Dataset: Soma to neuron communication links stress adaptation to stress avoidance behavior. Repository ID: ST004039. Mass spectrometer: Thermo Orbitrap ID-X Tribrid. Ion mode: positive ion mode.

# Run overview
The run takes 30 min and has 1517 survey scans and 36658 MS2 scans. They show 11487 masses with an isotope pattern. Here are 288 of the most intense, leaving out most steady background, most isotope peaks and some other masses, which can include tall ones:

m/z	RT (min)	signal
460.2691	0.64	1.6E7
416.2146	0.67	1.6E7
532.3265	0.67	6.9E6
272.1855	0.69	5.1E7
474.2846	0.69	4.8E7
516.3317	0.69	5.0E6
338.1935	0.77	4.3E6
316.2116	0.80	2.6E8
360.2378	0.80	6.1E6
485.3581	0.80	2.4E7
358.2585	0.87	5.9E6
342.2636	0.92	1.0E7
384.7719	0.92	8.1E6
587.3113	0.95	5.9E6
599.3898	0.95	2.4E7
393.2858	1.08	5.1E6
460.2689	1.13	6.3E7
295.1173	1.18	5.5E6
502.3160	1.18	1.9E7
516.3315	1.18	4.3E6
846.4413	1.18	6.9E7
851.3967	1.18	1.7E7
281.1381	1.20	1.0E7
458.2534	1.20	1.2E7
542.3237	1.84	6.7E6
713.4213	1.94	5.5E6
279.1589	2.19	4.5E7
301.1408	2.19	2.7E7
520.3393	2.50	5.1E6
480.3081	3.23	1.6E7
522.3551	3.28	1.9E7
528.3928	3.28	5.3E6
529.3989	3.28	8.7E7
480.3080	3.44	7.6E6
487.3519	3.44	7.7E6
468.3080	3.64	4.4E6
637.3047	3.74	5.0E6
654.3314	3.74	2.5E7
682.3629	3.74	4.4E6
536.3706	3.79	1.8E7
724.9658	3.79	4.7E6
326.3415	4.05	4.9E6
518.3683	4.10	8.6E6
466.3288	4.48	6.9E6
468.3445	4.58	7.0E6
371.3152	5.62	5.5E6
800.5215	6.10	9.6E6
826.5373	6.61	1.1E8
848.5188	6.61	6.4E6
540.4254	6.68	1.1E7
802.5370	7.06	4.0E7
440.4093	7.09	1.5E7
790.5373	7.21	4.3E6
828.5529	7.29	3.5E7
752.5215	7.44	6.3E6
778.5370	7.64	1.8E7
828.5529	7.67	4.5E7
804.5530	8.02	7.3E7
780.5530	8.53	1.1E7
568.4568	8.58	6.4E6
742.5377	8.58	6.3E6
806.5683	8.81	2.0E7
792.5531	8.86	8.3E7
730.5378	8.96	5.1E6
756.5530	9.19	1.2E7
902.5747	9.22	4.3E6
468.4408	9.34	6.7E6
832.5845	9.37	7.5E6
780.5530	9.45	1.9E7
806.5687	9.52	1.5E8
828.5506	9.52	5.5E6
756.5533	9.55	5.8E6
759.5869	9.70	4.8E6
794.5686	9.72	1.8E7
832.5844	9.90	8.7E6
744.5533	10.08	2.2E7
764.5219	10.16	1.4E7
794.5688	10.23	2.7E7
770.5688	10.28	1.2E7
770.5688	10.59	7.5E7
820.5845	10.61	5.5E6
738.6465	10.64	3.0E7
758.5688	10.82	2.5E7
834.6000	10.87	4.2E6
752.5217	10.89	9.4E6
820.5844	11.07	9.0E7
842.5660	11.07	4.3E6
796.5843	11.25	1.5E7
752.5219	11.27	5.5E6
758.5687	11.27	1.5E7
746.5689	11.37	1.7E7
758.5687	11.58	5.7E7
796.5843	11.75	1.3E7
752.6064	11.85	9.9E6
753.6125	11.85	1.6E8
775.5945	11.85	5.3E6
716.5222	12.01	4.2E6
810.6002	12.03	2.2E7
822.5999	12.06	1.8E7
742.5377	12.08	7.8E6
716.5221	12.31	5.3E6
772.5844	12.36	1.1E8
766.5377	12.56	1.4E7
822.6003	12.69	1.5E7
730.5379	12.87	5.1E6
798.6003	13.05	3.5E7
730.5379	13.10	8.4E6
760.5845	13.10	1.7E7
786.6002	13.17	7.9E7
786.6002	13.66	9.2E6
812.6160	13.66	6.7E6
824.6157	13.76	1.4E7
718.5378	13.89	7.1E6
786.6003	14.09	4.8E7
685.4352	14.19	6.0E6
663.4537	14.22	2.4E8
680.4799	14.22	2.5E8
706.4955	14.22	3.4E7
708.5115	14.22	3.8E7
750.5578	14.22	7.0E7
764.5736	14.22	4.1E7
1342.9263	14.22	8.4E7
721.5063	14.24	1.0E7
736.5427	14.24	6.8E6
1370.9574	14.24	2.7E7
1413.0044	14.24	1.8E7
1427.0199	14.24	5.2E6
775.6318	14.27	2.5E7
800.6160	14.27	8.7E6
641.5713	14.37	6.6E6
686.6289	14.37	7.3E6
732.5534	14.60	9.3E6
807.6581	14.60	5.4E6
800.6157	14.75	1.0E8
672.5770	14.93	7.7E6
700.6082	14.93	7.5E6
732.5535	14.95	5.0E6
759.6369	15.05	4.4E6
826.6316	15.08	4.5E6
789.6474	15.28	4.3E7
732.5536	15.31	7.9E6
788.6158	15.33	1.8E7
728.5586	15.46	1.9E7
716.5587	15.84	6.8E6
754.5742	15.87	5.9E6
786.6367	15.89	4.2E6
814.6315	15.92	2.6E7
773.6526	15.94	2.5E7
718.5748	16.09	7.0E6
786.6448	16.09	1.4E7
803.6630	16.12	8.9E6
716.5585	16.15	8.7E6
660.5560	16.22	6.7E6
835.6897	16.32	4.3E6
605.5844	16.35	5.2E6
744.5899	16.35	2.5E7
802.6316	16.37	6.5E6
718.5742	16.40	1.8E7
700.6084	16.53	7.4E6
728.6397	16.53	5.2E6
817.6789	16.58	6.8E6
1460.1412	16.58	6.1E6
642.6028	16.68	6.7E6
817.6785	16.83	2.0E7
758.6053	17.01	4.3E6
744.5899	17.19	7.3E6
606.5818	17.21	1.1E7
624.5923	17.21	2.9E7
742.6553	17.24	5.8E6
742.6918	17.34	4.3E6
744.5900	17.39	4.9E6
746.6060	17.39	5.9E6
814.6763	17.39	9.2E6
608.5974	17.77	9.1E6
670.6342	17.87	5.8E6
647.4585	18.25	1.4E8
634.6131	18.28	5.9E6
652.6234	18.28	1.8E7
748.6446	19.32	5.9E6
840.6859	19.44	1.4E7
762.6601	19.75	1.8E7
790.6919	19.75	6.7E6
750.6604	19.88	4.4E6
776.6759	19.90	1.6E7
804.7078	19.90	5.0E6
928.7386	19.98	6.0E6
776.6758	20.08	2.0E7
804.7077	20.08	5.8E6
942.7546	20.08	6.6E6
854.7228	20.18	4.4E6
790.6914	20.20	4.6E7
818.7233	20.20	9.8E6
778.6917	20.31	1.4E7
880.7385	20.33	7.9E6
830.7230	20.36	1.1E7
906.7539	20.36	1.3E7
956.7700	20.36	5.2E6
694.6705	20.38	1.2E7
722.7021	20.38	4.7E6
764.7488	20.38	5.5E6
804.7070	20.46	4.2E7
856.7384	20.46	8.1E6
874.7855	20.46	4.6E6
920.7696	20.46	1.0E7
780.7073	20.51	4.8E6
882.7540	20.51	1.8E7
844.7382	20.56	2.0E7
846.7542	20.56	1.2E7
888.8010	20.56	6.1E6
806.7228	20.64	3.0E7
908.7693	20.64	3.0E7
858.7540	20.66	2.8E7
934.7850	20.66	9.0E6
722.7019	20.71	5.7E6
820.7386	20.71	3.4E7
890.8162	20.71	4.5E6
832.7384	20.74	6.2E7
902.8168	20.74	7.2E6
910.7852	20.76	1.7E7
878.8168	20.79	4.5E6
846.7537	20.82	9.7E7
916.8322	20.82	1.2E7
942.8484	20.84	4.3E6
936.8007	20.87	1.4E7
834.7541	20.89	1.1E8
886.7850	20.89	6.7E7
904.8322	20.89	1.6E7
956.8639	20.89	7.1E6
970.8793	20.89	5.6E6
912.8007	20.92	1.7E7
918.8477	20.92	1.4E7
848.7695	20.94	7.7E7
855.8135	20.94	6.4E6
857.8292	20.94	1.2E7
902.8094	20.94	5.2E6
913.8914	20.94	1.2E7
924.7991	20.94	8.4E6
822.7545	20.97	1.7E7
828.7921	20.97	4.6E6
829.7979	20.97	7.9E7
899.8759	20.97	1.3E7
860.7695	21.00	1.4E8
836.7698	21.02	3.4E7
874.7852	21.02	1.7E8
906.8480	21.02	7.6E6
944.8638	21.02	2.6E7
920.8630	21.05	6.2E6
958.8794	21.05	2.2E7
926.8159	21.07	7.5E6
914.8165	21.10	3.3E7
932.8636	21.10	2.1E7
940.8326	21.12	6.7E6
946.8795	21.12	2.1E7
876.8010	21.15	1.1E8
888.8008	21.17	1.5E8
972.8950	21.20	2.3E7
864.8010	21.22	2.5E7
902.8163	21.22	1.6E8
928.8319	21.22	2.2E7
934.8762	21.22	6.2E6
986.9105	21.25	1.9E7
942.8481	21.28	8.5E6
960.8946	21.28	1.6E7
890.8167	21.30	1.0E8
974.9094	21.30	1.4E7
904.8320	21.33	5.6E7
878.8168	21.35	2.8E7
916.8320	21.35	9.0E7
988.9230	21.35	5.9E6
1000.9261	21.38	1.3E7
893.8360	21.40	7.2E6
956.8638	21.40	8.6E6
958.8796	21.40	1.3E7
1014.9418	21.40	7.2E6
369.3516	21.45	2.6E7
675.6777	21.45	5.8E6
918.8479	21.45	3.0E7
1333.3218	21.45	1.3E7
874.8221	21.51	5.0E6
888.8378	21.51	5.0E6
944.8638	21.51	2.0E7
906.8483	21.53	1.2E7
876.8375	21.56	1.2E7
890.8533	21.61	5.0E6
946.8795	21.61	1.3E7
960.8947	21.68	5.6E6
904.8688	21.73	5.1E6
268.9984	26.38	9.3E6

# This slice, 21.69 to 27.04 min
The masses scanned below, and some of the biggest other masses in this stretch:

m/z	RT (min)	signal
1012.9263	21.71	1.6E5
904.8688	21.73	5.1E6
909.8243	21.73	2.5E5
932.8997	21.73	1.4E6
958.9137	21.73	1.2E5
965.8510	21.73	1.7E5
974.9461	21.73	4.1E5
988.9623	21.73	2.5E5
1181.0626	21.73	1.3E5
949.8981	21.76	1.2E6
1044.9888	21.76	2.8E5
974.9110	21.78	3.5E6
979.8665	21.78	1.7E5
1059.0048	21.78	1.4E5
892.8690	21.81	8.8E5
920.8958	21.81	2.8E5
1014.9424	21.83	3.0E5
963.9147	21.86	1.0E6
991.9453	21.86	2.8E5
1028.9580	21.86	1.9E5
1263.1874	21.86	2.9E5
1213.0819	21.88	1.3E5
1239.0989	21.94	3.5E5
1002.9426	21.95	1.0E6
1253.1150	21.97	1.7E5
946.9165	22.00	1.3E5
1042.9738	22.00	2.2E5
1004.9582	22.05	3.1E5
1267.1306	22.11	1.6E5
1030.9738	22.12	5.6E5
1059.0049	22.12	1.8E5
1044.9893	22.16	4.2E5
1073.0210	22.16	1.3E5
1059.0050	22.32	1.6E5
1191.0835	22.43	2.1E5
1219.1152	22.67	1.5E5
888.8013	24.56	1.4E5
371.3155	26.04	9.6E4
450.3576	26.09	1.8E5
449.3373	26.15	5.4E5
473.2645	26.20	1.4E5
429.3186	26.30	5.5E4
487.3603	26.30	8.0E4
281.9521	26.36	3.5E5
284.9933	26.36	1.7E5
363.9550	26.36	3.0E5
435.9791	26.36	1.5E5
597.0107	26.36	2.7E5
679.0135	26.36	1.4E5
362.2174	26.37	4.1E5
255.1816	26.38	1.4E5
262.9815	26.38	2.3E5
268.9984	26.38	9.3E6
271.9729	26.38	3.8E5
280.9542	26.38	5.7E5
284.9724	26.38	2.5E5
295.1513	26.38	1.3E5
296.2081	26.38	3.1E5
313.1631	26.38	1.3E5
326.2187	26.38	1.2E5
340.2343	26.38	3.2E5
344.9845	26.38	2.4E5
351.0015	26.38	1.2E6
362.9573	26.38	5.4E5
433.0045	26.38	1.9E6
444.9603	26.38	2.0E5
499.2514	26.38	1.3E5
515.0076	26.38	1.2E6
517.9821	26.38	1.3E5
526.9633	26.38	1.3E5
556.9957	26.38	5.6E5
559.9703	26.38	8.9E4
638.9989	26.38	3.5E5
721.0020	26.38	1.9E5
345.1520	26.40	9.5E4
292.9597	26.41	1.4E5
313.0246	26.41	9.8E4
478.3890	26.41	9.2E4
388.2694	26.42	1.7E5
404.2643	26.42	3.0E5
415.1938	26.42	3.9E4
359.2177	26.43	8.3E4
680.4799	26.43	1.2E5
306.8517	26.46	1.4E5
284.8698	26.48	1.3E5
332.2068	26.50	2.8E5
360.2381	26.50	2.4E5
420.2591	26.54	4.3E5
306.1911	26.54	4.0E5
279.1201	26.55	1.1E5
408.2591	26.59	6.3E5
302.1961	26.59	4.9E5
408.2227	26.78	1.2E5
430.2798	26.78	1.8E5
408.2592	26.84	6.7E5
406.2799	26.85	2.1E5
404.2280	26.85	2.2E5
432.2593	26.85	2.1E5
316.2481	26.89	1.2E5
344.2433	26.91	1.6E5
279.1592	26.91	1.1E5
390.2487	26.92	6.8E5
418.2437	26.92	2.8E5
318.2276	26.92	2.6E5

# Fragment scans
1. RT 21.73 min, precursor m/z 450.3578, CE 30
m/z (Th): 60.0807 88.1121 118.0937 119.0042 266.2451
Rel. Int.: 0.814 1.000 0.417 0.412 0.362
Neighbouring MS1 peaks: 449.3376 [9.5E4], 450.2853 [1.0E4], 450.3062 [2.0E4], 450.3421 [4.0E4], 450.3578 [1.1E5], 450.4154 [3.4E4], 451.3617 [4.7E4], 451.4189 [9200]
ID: Tentative composition C27H48NO4+. This scan alone may not settle the call. The spectrum may be mixed.
Assigned peaks: 88.1121 C5H14N+; 60.0807 C3H10N+

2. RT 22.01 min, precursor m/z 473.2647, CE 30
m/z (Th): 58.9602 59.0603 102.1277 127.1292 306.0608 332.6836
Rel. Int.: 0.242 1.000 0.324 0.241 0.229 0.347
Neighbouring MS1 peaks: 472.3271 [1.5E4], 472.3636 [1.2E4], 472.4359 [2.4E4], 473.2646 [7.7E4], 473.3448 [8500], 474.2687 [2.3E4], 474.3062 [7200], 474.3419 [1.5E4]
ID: By mass alone: 102.1277 C6H16N+, 59.0603 C2H7N2+.

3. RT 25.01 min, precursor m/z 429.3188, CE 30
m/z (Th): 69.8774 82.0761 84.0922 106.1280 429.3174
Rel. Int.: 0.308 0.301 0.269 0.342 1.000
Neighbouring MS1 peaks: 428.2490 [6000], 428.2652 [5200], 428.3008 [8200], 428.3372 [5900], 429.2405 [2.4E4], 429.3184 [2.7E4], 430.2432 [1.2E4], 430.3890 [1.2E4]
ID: Tentative composition C22H46NaO6+. This ion alone may not settle the call.

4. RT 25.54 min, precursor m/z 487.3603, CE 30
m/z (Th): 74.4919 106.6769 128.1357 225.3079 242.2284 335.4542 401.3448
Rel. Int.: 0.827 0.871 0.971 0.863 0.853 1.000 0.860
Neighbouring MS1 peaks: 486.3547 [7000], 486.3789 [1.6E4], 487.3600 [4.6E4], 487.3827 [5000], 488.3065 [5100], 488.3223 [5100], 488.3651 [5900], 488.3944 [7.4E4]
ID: Composition C25H52NaO7+; not identified further. This ion alone may not settle the call. Much of the strong signal is not assigned to this ion.

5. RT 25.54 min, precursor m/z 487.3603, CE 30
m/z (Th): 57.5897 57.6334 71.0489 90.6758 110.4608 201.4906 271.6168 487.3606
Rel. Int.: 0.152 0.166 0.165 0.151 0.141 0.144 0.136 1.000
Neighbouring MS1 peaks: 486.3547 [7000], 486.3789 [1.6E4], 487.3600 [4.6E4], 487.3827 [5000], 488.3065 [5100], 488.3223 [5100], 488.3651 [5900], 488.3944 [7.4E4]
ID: Composition C25H52NaO7+; not identified further. This ion alone may not settle the call.

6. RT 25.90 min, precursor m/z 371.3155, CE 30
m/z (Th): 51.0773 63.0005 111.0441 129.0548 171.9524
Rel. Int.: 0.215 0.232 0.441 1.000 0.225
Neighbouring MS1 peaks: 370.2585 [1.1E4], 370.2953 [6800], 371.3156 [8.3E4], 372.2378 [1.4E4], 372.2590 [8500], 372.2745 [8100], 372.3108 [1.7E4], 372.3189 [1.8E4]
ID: Composition C22H43O4+; not identified further.
Assigned peaks: 129.0548 C6H9O3+; 111.0441 C6H7O2+

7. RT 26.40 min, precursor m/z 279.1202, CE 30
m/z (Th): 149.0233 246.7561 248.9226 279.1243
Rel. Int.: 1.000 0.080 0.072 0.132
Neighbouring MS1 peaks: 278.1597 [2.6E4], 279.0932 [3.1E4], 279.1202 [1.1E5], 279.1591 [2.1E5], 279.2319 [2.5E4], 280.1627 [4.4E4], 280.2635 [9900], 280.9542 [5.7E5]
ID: Tentative composition C13H20NaO5+. This ion alone may not settle the call. The spectrum may be mixed.
Assigned peaks: 149.0233 C8H5O3+

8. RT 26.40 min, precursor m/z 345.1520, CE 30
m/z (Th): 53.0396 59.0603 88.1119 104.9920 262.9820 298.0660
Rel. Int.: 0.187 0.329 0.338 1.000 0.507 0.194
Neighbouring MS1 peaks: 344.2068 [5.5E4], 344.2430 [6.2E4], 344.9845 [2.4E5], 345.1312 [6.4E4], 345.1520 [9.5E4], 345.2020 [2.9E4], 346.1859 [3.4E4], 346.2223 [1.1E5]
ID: By mass alone: 88.1119 C5H14N+, 59.0603 C2H7N2+. The spectrum may be mixed.

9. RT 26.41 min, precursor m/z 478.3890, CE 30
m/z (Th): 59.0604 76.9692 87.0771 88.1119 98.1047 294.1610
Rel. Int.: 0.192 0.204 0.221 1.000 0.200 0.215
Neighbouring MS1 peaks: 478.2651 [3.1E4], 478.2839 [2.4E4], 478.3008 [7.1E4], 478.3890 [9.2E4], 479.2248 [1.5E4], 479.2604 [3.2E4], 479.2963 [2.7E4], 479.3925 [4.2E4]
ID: Tentative composition C29H52NO4+. This scan alone may not settle the call. Much of the strong signal is not assigned to this ion. The spectrum may be mixed.

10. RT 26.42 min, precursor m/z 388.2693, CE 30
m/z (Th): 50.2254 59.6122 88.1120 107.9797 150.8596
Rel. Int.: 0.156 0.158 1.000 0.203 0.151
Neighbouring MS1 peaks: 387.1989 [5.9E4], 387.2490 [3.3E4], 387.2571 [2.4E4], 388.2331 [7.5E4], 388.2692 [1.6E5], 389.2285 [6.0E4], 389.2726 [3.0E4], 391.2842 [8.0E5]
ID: Tentative composition C20H38NO6+. This ion alone may not settle the call.
Assigned peaks: 88.1120 C5H14N+

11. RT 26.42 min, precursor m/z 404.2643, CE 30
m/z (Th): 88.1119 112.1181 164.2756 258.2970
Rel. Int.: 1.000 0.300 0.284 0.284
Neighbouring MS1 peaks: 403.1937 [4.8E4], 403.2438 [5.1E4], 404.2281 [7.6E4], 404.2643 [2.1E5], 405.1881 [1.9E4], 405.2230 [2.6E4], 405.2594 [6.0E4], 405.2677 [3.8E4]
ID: Tentative composition C20H38NO7+. This ion alone may not settle the call.
Assigned peaks: 88.1119 C5H14N+

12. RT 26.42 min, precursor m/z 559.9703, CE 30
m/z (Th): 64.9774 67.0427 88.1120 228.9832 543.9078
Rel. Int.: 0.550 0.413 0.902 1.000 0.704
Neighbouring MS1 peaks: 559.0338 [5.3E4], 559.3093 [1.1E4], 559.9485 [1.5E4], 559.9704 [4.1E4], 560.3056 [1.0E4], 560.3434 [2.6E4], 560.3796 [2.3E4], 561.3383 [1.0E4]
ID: Reads as inorganic or metal-containing ion. The spectrum may be mixed.

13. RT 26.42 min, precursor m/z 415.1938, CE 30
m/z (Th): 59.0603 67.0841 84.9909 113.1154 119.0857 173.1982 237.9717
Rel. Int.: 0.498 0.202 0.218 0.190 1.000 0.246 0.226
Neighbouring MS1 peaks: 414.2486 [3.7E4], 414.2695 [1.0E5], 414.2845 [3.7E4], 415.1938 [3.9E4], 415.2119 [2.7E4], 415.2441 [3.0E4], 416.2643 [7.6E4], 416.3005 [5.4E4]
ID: By mass alone: 119.0857 C9H11+, 59.0603 C2H7N2+. The spectrum may be mixed.

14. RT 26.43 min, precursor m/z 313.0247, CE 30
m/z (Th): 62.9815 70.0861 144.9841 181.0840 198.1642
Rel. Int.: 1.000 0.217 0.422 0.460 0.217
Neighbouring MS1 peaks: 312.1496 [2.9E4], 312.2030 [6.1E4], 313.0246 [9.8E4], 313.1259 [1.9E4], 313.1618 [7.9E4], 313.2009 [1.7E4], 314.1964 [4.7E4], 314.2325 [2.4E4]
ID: Reads as inorganic or metal-containing ion. The spectrum may be mixed.

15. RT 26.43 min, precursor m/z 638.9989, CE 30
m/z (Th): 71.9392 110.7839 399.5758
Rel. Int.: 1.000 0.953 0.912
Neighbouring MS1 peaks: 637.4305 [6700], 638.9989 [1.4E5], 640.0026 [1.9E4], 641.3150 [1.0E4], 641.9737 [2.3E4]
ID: Reads as inorganic or metal-containing ion. This scan alone may not settle the call.

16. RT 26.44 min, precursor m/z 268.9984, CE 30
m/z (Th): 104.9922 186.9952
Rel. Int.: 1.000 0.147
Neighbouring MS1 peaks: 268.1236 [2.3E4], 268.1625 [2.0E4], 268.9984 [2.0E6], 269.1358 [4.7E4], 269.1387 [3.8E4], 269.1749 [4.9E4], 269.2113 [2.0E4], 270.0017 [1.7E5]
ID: Likely salt cluster ion: C6H9O6Na4+.

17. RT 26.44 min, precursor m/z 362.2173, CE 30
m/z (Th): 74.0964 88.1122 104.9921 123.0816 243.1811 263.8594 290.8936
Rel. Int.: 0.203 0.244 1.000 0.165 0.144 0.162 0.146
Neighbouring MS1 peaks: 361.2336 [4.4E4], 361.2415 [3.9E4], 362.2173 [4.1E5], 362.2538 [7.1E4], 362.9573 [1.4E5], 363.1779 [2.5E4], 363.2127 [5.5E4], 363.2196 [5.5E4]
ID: By mass alone: 88.1122 C5H14N+, 74.0964 C4H12N+.

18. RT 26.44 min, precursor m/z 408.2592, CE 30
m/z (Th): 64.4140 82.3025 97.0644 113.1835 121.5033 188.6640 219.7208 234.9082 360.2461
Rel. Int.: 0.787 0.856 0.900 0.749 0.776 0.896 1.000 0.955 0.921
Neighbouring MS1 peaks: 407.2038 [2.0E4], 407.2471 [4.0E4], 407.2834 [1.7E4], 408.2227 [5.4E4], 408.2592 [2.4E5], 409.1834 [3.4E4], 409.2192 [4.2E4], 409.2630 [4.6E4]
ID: Tentative composition C19H38NO8+. This scan alone may not settle the call. Much of the strong signal is not assigned to this ion.

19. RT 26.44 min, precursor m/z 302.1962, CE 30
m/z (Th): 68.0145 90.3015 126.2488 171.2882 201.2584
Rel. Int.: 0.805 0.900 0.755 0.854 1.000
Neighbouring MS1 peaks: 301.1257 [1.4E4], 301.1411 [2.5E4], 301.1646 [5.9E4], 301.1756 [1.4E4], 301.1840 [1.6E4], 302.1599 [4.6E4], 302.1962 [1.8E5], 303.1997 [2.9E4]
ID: Tentative composition C15H28NO5+. This scan alone may not settle the call. Much of the strong signal is not assigned to this ion.

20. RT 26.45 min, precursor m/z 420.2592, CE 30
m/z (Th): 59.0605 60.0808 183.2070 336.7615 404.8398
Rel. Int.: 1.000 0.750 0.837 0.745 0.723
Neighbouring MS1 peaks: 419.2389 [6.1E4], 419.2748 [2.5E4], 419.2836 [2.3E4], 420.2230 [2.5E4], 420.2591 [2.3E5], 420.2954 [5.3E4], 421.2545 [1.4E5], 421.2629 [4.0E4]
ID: Tentative composition C20H38NO8+. This scan alone may not settle the call. Much of the strong signal is not assigned to this ion.

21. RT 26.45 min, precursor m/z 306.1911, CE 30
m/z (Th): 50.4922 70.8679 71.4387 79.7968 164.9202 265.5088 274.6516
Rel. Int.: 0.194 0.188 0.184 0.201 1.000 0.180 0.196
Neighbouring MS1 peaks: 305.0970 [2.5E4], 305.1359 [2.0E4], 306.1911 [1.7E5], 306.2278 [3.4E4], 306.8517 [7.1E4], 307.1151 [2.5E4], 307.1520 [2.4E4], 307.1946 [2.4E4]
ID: Tentative composition C14H28NO6+. This scan alone may not settle the call. Much of the strong signal is not assigned to this ion.

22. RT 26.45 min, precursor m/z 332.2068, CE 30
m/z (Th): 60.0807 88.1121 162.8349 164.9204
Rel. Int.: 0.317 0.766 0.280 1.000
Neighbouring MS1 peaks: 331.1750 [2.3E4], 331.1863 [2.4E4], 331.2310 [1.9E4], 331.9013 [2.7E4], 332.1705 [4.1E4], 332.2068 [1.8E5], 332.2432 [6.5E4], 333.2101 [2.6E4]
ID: Tentative composition C16H30NO6+. This ion alone may not settle the call. Much of the strong signal is not assigned to this ion.

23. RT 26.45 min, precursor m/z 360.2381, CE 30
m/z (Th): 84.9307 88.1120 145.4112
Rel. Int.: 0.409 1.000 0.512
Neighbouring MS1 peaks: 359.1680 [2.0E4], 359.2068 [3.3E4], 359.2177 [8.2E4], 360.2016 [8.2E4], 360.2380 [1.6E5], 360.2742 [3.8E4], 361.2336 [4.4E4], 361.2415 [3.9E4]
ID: Tentative composition C18H34NO6+. This scan alone may not settle the call.
Assigned peaks: 88.1120 C5H14N+

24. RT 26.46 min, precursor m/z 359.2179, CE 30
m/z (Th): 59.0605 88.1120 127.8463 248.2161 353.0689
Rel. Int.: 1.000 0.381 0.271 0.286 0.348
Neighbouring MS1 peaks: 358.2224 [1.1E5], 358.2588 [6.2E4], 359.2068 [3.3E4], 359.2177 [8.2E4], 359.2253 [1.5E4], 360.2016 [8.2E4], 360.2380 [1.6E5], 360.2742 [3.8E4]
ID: Composition C17H31N2O6+; not identified further. This ion alone may not settle the call.
Assigned peaks: 88.1120 C5H14N+; 59.0605 C2H7N2+

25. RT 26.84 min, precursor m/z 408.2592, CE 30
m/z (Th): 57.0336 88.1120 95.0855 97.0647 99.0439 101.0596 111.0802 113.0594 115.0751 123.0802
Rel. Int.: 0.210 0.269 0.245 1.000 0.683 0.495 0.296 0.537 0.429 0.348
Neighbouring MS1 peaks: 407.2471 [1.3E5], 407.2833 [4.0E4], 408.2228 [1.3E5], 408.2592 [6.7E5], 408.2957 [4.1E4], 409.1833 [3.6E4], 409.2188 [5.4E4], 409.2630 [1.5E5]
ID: Composition C19H38NO8+; not identified further.
Assigned peaks: 123.0802 C8H11O+; 115.0751 C6H11O2+; 113.0594 C6H9O2+; 111.0802 C7H11O+; 101.0596 C5H9O2+; 99.0439 C5H7O2+; 97.0647 C6H9O+; 95.0855 C7H11+; 57.0336 C3H5O+

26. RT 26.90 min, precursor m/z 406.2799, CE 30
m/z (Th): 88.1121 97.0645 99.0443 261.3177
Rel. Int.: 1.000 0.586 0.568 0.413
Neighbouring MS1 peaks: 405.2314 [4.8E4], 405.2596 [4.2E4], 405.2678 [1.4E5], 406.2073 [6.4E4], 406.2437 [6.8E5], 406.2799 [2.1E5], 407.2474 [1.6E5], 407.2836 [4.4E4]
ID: Tentative composition C20H40NO7+. The spectrum may be mixed.
Assigned peaks: 99.0443 C5H7O2+; 97.0645 C6H9O+; 88.1121 C5H14N+

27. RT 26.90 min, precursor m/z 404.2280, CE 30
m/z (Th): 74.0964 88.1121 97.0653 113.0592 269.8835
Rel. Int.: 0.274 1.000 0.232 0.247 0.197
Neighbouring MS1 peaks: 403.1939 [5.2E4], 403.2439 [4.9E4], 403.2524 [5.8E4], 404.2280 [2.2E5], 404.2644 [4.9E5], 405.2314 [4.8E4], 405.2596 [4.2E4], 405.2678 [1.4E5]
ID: Tentative composition C19H34NO8+. This ion alone may not settle the call. The spectrum may be mixed.
Assigned peaks: 113.0592 C6H9O2+; 97.0653 C6H9O+; 88.1121 C5H14N+; 74.0964 C4H12N+

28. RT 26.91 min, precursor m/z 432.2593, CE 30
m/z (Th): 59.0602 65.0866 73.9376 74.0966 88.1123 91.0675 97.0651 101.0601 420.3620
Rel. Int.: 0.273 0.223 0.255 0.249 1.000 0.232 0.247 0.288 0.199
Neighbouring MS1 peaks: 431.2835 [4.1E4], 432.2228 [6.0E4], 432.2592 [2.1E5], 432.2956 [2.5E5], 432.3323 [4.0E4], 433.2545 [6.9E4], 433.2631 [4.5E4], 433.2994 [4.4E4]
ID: By mass alone: 88.1123 C5H14N+, 74.0966 C4H12N+, 59.0602 C2H7N2+. The spectrum may be mixed.

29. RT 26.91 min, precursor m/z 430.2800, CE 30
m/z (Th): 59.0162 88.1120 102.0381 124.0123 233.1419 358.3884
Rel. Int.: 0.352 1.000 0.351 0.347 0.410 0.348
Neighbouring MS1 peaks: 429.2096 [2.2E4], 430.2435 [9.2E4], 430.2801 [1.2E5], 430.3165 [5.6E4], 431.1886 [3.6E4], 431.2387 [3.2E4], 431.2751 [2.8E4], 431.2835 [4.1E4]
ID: Tentative composition C22H40NO7+. This ion alone may not settle the call. The spectrum may be mixed.

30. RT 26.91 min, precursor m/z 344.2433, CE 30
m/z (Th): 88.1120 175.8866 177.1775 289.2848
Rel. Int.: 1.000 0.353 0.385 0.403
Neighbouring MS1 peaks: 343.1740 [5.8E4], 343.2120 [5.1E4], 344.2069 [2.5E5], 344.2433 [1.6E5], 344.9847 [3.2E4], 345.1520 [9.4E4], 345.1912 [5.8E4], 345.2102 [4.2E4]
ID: Tentative composition C18H34NO5+. This scan alone may not settle the call. Much of the strong signal is not assigned to this ion. The spectrum may be mixed.

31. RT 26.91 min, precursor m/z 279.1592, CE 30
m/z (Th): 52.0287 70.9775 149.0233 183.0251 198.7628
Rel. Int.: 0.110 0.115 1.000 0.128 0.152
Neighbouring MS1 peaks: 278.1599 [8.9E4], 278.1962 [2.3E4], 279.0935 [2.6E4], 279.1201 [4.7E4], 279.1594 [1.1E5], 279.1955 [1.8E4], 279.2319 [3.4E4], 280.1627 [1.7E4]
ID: Tentative composition C16H23O4+. Class: Benzene and substituted derivatives. The spectrum may be mixed.
Ranked candidates for C16H22O4 [M+H]+: Diisobutyl phthalate, CC(C)COC(=O)c1ccccc1C(=O)OCC(C)C, p=0.26; other, p=0.74
Assigned peaks: 149.0233 C8H5O3+

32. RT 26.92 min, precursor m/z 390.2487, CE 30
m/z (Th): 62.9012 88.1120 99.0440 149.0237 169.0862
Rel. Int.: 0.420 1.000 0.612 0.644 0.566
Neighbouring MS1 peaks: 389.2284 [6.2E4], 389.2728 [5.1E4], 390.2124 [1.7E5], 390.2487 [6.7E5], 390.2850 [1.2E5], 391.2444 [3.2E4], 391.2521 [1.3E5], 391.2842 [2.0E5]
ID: Tentative composition C19H36NO7+. This scan alone may not settle the call.
Assigned peaks: 169.0862 C9H13O3+; 149.0237 C8H5O3+; 99.0440 C5H7O2+; 88.1120 C5H14N+

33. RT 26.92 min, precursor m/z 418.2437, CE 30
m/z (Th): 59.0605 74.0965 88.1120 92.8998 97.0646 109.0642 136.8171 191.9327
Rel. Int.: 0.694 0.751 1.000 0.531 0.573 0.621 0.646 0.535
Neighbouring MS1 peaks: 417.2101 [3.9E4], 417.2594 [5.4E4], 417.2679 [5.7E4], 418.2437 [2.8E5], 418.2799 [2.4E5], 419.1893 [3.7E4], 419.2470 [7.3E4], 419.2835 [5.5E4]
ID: Tentative composition C20H36NO8+. This ion alone may not settle the call. The spectrum may be mixed.
Assigned peaks: 109.0642 C7H9O+; 97.0646 C6H9O+; 88.1120 C5H14N+; 74.0965 C4H12N+

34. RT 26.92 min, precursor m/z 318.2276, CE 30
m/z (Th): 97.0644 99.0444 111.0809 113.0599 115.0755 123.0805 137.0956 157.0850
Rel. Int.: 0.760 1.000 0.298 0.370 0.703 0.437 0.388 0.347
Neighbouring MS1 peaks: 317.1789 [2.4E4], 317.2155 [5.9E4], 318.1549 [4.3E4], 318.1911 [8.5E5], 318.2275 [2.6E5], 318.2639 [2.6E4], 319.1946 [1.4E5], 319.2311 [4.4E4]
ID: Tentative composition C16H32NO5+. The spectrum may be mixed.
Assigned peaks: 157.0850 C8H13O3+; 137.0956 C9H13O+; 123.0805 C8H11O+; 115.0755 C6H11O2+; 113.0599 C6H9O2+; 111.0809 C7H11O+; 99.0444 C5H7O2+; 97.0644 C6H9O+

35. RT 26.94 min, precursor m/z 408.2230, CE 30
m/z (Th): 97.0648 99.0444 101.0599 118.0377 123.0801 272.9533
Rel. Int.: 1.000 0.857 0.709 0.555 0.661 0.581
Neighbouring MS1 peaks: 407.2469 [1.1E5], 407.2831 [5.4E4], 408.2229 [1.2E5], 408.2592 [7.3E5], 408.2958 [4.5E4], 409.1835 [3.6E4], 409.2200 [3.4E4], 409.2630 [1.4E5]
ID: Tentative composition C18H34NO9+. This ion alone may not settle the call. The spectrum may be mixed.
Assigned peaks: 123.0801 C8H11O+; 101.0599 C5H9O2+; 99.0444 C5H7O2+; 97.0648 C6H9O+

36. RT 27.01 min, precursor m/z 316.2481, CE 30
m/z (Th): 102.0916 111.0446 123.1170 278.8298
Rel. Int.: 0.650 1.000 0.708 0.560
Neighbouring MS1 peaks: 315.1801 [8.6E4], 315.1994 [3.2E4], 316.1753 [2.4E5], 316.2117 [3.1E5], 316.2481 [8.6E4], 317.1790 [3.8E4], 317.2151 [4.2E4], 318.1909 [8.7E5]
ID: Composition C17H34NO4+; not identified further.
Ranked candidates for C17H34NO4 [M]+: COC(=O)CCCCCCCCC(O)C[N+]1(C)CCOCC1, p=0.26; other, p=0.74
Assigned peaks: 123.1170 C9H15+; 111.0446 C6H7O2+; 102.0916 C5H12NO+

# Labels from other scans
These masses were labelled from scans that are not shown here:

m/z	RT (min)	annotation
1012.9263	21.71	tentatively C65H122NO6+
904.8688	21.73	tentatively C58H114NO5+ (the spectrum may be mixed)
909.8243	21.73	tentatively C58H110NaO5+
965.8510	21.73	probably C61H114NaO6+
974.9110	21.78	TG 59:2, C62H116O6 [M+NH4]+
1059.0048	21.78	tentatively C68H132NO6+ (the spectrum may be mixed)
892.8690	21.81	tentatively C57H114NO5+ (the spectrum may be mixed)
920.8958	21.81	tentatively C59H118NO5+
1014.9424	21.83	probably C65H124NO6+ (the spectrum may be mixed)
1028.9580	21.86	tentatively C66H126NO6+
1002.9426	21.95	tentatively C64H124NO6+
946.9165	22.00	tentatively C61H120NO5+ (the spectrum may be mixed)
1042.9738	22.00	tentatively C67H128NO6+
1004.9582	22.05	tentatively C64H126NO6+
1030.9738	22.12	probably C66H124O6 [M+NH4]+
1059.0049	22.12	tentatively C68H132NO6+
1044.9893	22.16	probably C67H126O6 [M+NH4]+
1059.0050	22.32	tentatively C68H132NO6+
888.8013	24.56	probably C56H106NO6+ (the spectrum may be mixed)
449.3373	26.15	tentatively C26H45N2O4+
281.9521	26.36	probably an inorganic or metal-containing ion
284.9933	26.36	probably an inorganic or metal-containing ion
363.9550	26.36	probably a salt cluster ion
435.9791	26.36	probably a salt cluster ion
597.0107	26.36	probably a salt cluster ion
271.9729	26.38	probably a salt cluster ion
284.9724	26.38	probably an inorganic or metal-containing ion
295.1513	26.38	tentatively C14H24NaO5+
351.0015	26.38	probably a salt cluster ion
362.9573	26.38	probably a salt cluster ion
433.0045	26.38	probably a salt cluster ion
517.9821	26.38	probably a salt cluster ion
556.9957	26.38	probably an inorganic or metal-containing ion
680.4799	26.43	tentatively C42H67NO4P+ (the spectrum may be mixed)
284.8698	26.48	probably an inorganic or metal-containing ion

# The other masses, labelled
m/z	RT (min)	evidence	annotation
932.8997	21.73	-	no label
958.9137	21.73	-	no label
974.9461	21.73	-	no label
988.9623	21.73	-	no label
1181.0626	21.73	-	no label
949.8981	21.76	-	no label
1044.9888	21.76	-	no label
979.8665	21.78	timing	probably [M+Na]+ of the molecule that gives 974.9110 (TG 59:2)
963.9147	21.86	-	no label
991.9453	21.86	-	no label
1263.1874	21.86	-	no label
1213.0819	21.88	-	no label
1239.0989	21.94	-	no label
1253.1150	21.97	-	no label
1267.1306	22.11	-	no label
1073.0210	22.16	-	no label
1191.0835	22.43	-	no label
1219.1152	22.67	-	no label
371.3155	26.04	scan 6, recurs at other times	C22H43O4+ (perhaps background, or a peak's tail)
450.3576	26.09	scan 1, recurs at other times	tentatively C27H48NO4+ (the spectrum may be mixed) (perhaps background, or a peak's tail)
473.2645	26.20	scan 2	no label
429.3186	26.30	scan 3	tentatively C22H46NaO6+
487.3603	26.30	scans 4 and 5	probably C25H52NaO7+ (the spectrum may be mixed)
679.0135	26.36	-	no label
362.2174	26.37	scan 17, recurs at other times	no label (perhaps background, or a peak's tail)
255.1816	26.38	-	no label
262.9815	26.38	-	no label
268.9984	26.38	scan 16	probably a salt cluster ion
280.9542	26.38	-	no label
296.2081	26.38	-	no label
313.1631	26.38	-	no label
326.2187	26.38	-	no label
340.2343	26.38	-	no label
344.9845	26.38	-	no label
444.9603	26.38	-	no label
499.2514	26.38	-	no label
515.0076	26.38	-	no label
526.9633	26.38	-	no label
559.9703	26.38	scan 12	probably an inorganic or metal-containing ion
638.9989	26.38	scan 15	probably an inorganic or metal-containing ion
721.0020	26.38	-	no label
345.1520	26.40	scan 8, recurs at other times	no label (perhaps background, or a peak's tail)
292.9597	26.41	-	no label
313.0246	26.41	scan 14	probably an inorganic or metal-containing ion
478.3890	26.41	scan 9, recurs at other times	tentatively C29H52NO4+ (the spectrum may be mixed) (perhaps background, or a peak's tail)
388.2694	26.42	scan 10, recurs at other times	tentatively C20H38NO6+ (perhaps background, or a peak's tail)
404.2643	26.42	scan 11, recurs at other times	tentatively C20H38NO7+ (perhaps background, or a peak's tail)
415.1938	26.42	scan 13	no label
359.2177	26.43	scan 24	probably C17H31N2O6+
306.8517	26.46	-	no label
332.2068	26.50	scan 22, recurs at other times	tentatively C16H30NO6+ (the spectrum may be mixed) (perhaps background, or a peak's tail)
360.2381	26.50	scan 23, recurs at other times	tentatively C18H34NO6+ (perhaps background, or a peak's tail)
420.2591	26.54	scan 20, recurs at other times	tentatively C20H38NO8+ (the spectrum may be mixed) (perhaps background, or a peak's tail)
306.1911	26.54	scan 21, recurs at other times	tentatively C14H28NO6+ (the spectrum may be mixed) (perhaps background, or a peak's tail)
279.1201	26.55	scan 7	tentatively C13H20NaO5+ (the spectrum may be mixed)
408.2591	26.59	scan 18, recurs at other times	tentatively C19H38NO8+ (the spectrum may be mixed) (perhaps background, or a peak's tail)
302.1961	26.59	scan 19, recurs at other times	tentatively C15H28NO5+ (the spectrum may be mixed) (perhaps background, or a peak's tail)
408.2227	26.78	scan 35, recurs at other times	tentatively C18H34NO9+ (the spectrum may be mixed) (perhaps background, or a peak's tail)
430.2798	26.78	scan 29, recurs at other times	tentatively C22H40NO7+ (the spectrum may be mixed) (perhaps background, or a peak's tail)
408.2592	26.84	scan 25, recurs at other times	C19H38NO8+ (perhaps background, or a peak's tail)
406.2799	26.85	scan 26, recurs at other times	tentatively C20H40NO7+ (the spectrum may be mixed) (perhaps background, or a peak's tail)
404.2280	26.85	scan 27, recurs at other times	tentatively C19H34NO8+ (the spectrum may be mixed) (perhaps background, or a peak's tail)
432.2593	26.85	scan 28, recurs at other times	no label (perhaps background, or a peak's tail)
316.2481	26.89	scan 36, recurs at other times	C17H34NO4+ (perhaps background, or a peak's tail)
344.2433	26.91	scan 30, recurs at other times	tentatively C18H34NO5+ (the spectrum may be mixed) (perhaps background, or a peak's tail)
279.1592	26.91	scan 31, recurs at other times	tentatively C16H23O4+ (the spectrum may be mixed) (perhaps background, or a peak's tail)
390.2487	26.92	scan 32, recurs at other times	tentatively C19H36NO7+ (perhaps background, or a peak's tail)
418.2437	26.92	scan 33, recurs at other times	tentatively C20H36NO8+ (the spectrum may be mixed) (perhaps background, or a peak's tail)
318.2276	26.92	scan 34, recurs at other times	tentatively C16H32NO5+ (the spectrum may be mixed) (perhaps background, or a peak's tail)

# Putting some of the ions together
- At 21.78 min, 2 masses probably come from one molecule, TG 59:2 (C62H116O6): 974.9110 [M+NH4]+ and 979.8665 [M+Na]+.